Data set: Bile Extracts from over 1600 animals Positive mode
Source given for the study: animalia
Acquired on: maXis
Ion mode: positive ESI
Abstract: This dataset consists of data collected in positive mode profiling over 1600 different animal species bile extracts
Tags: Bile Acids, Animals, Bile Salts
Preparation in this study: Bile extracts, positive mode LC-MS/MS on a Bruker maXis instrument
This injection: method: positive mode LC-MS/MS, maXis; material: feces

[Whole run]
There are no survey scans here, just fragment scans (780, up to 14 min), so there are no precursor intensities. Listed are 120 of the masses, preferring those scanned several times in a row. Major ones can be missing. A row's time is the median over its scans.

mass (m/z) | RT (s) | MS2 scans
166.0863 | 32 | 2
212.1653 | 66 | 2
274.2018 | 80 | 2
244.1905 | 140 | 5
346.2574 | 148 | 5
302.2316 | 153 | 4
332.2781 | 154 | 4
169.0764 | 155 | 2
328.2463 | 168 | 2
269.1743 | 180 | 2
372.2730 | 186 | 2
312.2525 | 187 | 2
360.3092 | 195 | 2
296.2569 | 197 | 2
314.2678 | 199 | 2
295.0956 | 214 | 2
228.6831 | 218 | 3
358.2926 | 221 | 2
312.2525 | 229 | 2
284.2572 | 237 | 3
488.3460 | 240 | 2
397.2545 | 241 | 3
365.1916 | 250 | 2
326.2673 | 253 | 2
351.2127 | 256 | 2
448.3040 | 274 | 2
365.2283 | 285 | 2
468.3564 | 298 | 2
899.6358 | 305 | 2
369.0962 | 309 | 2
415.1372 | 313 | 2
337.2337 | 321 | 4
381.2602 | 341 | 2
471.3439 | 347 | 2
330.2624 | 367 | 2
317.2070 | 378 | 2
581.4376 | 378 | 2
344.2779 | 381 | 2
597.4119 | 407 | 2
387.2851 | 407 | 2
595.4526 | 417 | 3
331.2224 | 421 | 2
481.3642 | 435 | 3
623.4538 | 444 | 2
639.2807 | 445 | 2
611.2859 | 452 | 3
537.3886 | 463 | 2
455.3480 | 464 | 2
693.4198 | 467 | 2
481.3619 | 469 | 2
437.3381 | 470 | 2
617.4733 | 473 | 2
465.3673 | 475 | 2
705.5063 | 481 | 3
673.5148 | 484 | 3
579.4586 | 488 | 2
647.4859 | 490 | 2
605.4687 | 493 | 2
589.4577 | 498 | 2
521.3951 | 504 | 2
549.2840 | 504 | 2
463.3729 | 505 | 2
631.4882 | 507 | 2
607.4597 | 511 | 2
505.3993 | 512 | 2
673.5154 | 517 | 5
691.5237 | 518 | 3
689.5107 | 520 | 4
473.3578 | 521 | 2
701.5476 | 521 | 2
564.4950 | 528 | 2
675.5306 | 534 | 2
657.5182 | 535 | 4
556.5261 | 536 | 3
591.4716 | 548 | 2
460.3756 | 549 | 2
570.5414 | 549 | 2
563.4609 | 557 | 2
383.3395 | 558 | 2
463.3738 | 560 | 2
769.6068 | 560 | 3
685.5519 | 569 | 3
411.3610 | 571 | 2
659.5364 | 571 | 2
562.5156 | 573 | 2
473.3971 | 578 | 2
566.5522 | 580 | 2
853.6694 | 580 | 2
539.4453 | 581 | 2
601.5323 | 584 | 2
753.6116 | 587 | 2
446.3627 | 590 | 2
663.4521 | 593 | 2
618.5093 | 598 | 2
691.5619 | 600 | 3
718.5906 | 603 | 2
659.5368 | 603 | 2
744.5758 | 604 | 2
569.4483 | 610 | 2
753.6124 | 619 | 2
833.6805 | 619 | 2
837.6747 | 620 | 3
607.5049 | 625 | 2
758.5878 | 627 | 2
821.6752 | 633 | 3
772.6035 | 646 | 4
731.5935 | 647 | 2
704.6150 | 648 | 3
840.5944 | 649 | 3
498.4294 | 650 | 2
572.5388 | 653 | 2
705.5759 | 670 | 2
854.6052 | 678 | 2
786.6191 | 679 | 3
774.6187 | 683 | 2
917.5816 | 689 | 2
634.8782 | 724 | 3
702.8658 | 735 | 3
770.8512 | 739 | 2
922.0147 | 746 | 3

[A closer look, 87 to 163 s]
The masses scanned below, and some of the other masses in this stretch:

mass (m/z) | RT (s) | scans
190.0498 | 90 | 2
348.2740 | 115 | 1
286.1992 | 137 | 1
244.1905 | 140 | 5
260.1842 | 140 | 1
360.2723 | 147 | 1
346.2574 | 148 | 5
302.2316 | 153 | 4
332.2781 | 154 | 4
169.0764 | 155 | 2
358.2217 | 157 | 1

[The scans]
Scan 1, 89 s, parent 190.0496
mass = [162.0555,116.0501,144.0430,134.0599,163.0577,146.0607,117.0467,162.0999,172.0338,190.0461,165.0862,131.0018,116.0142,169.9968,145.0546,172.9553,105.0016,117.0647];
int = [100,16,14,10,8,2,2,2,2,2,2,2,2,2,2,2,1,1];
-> Likely Kynurenic acid, O=C(O)c1cc(=O)c2ccccc2[nH]1 (C10H7NO3, [M+H]+). Estimated probability 0.79.
Peak formulas, by exact mass:
116.0501 C8H6N+ loss of C2H2O3
134.0599 C8H8NO+ loss of C2O2
144.0430 C9H6NO+ loss of CH2O2
162.0555 C9H8NO2+ loss of CO
Chance of each structure for C10H7NO3 [M+H]+:
Kynurenic acid, O=C(O)c1cc(=O)c2ccccc2[nH]1 0.79
8-hydroxy-2-quinolinecarboxylic acid, O=C(O)c1ccc2cccc(O)c2n1 0.05
something else 0.16

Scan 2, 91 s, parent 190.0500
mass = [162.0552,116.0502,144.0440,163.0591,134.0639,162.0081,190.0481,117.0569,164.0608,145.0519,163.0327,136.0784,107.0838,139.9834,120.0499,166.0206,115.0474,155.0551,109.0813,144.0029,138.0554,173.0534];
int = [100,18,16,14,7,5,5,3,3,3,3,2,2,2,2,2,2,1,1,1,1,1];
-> Ion C10H8NO3+, likely [M+H]+ of C10H7NO3; structure open. This scan alone may not settle the call. Estimated probability 0.90.
Peak formulas, by exact mass:
116.0502 C8H6N+ loss of C2H2O3
144.0440 C9H6NO+ loss of CH2O2
162.0552 C9H8NO2+ loss of CO
190.0481 C10H8NO3+ (precursor)
Chance of each structure for C10H7NO3 [M+H]+:
Kynurenic acid, O=C(O)c1cc(=O)c2ccccc2[nH]1 0.25
8-hydroxy-2-quinolinecarboxylic acid, O=C(O)c1ccc2cccc(O)c2n1 0.07
something else 0.68

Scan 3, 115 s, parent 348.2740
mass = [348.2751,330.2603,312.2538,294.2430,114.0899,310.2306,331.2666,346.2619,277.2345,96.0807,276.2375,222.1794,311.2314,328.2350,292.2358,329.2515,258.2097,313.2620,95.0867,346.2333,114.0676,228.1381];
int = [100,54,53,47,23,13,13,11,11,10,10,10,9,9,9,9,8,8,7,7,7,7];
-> Ion formula probably C18H38NO5+. The call may need more than this one scan. Estimated probability 0.70.
Peak formulas, by exact mass:
95.0867 C7H11+
96.0807 C6H10N+
114.0899 C6H12NO+
277.2345 C15H33O4+ loss of C3H5NO
294.2430 C18H32NO2+ loss of 3 H2O
312.2538 C18H34NO3+ loss of 2 H2O
330.2603 C18H36NO4+ loss of H2O
348.2751 C18H38NO5+ (precursor)

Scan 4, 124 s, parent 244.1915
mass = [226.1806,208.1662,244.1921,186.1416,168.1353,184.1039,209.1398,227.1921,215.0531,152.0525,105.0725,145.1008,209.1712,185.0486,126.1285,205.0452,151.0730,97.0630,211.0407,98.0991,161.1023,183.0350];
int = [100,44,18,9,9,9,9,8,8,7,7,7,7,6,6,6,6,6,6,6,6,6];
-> Ion formula probably C13H26NO3+. Estimated probability 0.55.
Peak formulas, by exact mass:
97.0630 C6H9O+
126.1285 C8H16N+
145.1008 C11H13+
226.1806 C13H24NO2+ loss of H2O
244.1921 C13H26NO3+ (precursor)

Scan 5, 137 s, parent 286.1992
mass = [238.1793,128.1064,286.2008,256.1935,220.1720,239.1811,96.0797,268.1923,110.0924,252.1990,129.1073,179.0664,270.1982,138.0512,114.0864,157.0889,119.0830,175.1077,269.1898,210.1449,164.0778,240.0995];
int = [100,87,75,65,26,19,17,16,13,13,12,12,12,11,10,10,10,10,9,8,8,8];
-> Ion formula probably C15H28NO4+. Estimated probability 0.72.
Peak formulas, by exact mass:
96.0797 C6H10N+
128.1064 C7H14NO+
238.1793 C14H24NO2+ loss of CH4O2
268.1923 C15H26NO3+ loss of H2O
286.2008 C15H28NO4+ (precursor)

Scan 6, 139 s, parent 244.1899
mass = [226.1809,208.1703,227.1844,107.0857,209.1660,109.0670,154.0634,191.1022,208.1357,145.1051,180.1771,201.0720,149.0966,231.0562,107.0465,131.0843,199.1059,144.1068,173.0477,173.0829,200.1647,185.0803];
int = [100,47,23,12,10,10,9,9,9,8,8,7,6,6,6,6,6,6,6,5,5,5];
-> Ion C13H26NO3+, likely [M+H]+ of C13H25NO3; structure open. Estimated probability 0.73.
Peak formulas, by exact mass:
107.0857 C8H11+
131.0843 C10H11+
149.0966 C10H13O+
200.1647 C11H22NO2+ loss of C2H4O
208.1703 C13H22NO+ loss of 2 H2O
226.1809 C13H24NO2+ loss of H2O

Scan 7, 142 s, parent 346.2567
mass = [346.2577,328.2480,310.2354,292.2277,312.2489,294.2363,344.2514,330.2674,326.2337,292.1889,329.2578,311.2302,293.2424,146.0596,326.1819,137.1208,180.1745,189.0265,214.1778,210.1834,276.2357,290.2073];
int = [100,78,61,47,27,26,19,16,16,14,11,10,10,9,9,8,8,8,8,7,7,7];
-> Ion formula probably C18H36NO5+. Estimated probability 0.57.
Peak formulas, by exact mass:
146.0596 C9H8NO+
180.1745 C12H22N+
210.1834 C13H24NO+
214.1778 C12H24NO2+
292.2277 C18H30NO2+ loss of 3 H2O
310.2354 C18H32NO3+ loss of 2 H2O
328.2480 C18H34NO4+ loss of H2O
346.2577 C18H36NO5+ (precursor)
Chance of each structure for C18H35NO5 [M+H]+:
Broussonetine C, O=C(CCCO)CCCCCCCCCC1NC(CO)C(O)C1O 0.14
Broussonetine D, O=C(CCCCO)CCCCCCCCC1NC(CO)C(O)C1O 0.07
something else 0.79

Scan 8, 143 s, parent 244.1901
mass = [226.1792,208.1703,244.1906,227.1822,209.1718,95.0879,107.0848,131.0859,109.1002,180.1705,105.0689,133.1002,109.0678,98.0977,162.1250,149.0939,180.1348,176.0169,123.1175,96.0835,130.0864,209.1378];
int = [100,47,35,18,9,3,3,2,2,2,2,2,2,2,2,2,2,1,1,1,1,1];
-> Ion C13H26NO3+, likely [M+H]+ of C13H25NO3; structure open. Estimated probability 0.94.
Peak formulas, by exact mass:
208.1703 C13H22NO+ loss of 2 H2O
226.1792 C13H24NO2+ loss of H2O
244.1906 C13H26NO3+ (precursor)

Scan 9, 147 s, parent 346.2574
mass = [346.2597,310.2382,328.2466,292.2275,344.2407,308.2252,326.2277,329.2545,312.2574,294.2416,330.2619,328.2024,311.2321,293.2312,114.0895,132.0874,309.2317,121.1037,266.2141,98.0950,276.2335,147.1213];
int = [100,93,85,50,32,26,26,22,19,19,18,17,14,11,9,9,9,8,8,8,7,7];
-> Ion formula probably C18H36NO5+. Estimated probability 0.80.
Peak formulas, by exact mass:
98.0950 C6H12N+
114.0895 C6H12NO+
266.2141 C16H28NO2+
292.2275 C18H30NO2+ loss of 3 H2O
310.2382 C18H32NO3+ loss of 2 H2O
328.2466 C18H34NO4+ loss of H2O
346.2597 C18H36NO5+ (precursor)
Chance of each structure for C18H35NO5 [M+H]+:
Broussonetine D, O=C(CCCCO)CCCCCCCCC1NC(CO)C(O)C1O 0.11
Broussonetine C, O=C(CCCO)CCCCCCCCCC1NC(CO)C(O)C1O 0.09
CC1NC(CCC(O)CCCCCCC(O)CC(=O)O)CCC1O 0.05
something else 0.75

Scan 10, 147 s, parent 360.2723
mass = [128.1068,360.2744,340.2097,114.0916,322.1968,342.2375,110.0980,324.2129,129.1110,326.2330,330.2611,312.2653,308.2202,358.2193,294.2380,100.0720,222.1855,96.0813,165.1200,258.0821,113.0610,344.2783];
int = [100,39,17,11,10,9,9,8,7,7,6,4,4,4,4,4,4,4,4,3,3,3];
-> Low-mass fragments fit 110.0980 C7H12N+. Ranked ion formulas (unconfirmed): C19H38NO5+, score 0.36. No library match.

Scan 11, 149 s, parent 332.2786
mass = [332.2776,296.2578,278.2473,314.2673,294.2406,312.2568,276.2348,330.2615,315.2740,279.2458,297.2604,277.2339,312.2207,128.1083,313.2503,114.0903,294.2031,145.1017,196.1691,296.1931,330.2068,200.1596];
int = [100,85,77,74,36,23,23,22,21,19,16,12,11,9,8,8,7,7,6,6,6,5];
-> Ion formula probably C18H38NO4+. Estimated probability 0.80.
Peak formulas, by exact mass:
114.0903 C6H12NO+
128.1083 C7H14NO+
145.1017 C11H13+
278.2473 C18H32NO+ loss of 3 H2O
296.2578 C18H34NO2+ loss of 2 H2O
314.2673 C18H36NO3+ loss of H2O
332.2776 C18H38NO4+ (precursor)

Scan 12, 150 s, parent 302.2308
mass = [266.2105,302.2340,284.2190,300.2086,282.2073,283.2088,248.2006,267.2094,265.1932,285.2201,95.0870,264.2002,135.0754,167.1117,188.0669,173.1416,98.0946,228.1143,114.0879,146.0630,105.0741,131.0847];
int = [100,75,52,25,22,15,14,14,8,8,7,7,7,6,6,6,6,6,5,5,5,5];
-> Ion formula probably C16H32NO4+. Estimated probability 0.79.
Peak formulas, by exact mass:
95.0870 C7H11+
98.0946 C6H12N+
131.0847 C10H11+
248.2006 C16H26NO+ loss of 3 H2O
266.2105 C16H28NO2+ loss of 2 H2O
284.2190 C16H30NO3+ loss of H2O
302.2340 C16H32NO4+ (precursor)

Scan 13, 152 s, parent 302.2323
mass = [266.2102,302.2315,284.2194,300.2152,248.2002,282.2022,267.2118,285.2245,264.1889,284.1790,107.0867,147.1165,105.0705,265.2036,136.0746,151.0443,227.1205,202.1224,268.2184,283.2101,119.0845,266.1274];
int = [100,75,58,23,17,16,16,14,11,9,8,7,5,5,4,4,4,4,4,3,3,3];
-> Ion formula C16H32NO4+; adduct and structure open. Estimated probability 0.94.
Peak formulas, by exact mass:
105.0705 C8H9+
107.0867 C8H11+
147.1165 C11H15+
248.2002 C16H26NO+ loss of 3 H2O
266.2102 C16H28NO2+ loss of 2 H2O
284.2194 C16H30NO3+ loss of H2O
302.2315 C16H32NO4+ (precursor)

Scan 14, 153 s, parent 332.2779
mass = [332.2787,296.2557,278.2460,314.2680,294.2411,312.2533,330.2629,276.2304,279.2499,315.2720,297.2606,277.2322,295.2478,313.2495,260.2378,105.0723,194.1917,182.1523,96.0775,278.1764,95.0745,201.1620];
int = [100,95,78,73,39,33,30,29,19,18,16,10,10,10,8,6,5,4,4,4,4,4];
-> Ion formula probably C18H38NO4+. Estimated probability 0.77.
Peak formulas, by exact mass:
182.1523 C11H20NO+
260.2378 C18H30N+
278.2460 C18H32NO+ loss of 3 H2O
296.2557 C18H34NO2+ loss of 2 H2O
314.2680 C18H36NO3+ loss of H2O
332.2787 C18H38NO4+ (precursor)

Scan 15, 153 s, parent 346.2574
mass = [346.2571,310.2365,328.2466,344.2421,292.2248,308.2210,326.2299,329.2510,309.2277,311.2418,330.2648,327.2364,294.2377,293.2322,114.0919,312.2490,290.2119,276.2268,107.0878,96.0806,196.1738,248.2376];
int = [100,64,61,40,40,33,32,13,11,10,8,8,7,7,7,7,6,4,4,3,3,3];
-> Ion C18H36NO5+, likely [M+H]+ of C18H35NO5; structure open. Estimated probability 0.78.
Peak formulas, by exact mass:
96.0806 C6H10N+
114.0919 C6H12NO+
248.2376 C17H30N+
292.2248 C18H30NO2+ loss of 3 H2O
293.2322 C15H33O5+ loss of C3H3N
310.2365 C18H32NO3+ loss of 2 H2O
328.2466 C18H34NO4+ loss of H2O
346.2571 C18H36NO5+ (precursor)
Chance of each structure for C18H35NO5 [M+H]+:
Broussonetine D, O=C(CCCCO)CCCCCCCCC1NC(CO)C(O)C1O 0.19
Broussonetine C, O=C(CCCO)CCCCCCCCCC1NC(CO)C(O)C1O 0.11
CC1NC(CCC(O)CCCCCCC(O)CC(=O)O)CCC1O 0.06
something else 0.64

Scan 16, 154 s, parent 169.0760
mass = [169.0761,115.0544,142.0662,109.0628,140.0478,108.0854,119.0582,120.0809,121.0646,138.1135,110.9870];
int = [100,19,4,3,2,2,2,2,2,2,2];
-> [M+H]+ of C11H8N2; best candidate, uncertain: Norharman, c1ccc2c(c1)[nH]c1cnccc12. This scan alone may not settle the call. Estimated probability 0.58.
Peak formulas, by exact mass:
115.0544 C9H7+ loss of C2H2N2
140.0478 C10H6N+ loss of CH3N
142.0662 C10H8N+ loss of HCN
169.0761 C11H9N2+ (precursor)
Chance of each structure for C11H8N2 [M+H]+:
Norharman, c1ccc2c(c1)[nH]c1cnccc12 0.58
Carboline, c1ccc2c(c1)[nH]c1ncccc12 0.04
something else 0.38

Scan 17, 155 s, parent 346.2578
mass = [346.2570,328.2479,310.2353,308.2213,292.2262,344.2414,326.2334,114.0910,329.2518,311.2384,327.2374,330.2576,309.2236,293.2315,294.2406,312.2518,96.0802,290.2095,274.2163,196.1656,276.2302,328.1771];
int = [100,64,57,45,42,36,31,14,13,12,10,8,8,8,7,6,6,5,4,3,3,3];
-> Ion C18H36NO5+, likely [M+H]+ of C18H35NO5; structure open. Estimated probability 0.78.
Peak formulas, by exact mass:
96.0802 C6H10N+
114.0910 C6H12NO+
274.2163 C18H28NO+
292.2262 C18H30NO2+ loss of 3 H2O
310.2353 C18H32NO3+ loss of 2 H2O
328.2479 C18H34NO4+ loss of H2O
346.2570 C18H36NO5+ (precursor)
Chance of each structure for C18H35NO5 [M+H]+:
Broussonetine D, O=C(CCCCO)CCCCCCCCC1NC(CO)C(O)C1O 0.19
Broussonetine C, O=C(CCCO)CCCCCCCCCC1NC(CO)C(O)C1O 0.12
CC1NC(CCC(O)CCCCCCC(O)CC(=O)O)CCC1O 0.08
something else 0.61

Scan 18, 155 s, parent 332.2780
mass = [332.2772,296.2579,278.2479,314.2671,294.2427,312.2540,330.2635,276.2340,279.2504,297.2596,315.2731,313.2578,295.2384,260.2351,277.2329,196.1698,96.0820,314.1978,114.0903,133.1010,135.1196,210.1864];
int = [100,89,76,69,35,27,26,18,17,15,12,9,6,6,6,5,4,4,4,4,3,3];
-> Ion formula probably C18H38NO4+. Estimated probability 0.83.
Peak formulas, by exact mass:
96.0820 C6H10N+
114.0903 C6H12NO+
133.1010 C10H13+
260.2351 C18H30N+
278.2479 C18H32NO+ loss of 3 H2O
296.2579 C18H34NO2+ loss of 2 H2O
314.2671 C18H36NO3+ loss of H2O
332.2772 C18H38NO4+ (precursor)

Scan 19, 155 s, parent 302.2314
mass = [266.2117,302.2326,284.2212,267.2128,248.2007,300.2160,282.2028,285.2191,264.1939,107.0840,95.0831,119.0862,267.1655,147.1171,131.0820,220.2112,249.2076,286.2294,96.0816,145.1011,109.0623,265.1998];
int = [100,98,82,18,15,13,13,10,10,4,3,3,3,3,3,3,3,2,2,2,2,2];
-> Ion formula C16H32NO4+; adduct and structure open. Estimated probability 0.94.
Peak formulas, by exact mass:
248.2007 C16H26NO+ loss of 3 H2O
266.2117 C16H28NO2+ loss of 2 H2O
284.2212 C16H30NO3+ loss of H2O
302.2326 C16H32NO4+ (precursor)

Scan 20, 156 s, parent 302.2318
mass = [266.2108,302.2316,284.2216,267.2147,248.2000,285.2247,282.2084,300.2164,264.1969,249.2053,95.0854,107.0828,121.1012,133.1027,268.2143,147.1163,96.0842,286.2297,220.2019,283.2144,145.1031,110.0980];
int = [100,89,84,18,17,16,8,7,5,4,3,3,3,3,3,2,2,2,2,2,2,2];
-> Ion C16H32NO4+, likely [M+H]+ of C16H31NO4; structure open. Estimated probability 0.92.
Peak formulas, by exact mass:
248.2000 C16H26NO+ loss of 3 H2O
266.2108 C16H28NO2+ loss of 2 H2O
284.2216 C16H30NO3+ loss of H2O
302.2316 C16H32NO4+ (precursor)

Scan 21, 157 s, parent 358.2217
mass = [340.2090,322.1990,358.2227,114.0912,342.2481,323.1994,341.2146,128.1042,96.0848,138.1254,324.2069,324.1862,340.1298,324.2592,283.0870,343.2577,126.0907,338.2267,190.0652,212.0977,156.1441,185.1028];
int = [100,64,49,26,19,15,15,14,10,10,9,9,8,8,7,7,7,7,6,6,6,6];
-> Losses from the precursor: 2 H2O to 322.1990. Ranked ion formulas (unconfirmed): C18H32NO6+, score 0.79. The first would be C18H31NO6 as [M+H]+. Assuming C18H32NO6+: fragments: 340.2090 C18H30NO5+, 322.1990 C18H28NO4+, 126.0907 C7H12NO+, 114.0912 C6H12NO+. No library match.

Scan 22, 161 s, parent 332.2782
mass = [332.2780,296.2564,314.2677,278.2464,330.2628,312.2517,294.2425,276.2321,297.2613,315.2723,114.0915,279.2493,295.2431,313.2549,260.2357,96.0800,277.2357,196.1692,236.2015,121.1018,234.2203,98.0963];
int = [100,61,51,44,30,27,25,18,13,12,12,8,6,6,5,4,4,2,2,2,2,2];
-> Ion C18H38NO4+, likely [M+H]+ of C18H37NO4; structure open. Estimated probability 0.72.
Peak formulas, by exact mass:
96.0800 C6H10N+
114.0915 C6H12NO+
260.2357 C18H30N+
278.2464 C18H32NO+ loss of 3 H2O
296.2564 C18H34NO2+ loss of 2 H2O
314.2677 C18H36NO3+ loss of H2O
332.2780 C18H38NO4+ (precursor)

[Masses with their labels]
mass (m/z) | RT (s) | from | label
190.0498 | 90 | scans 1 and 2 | likely Kynurenic acid, C10H7NO3 [M+H]+
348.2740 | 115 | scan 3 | tentatively C18H38NO5+
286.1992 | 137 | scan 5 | tentatively C15H28NO4+
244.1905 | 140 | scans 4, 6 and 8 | probably C13H25NO3 [M+H]+
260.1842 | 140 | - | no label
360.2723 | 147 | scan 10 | no label
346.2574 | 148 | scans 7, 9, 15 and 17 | probably C18H35NO5 [M+H]+
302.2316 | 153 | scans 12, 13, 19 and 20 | probably C16H31NO4 [M+H]+
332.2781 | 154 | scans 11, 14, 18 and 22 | probably C18H37NO4 [M+H]+
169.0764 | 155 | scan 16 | tentatively Norharman, C11H8N2 [M+H]+
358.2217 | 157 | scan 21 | no label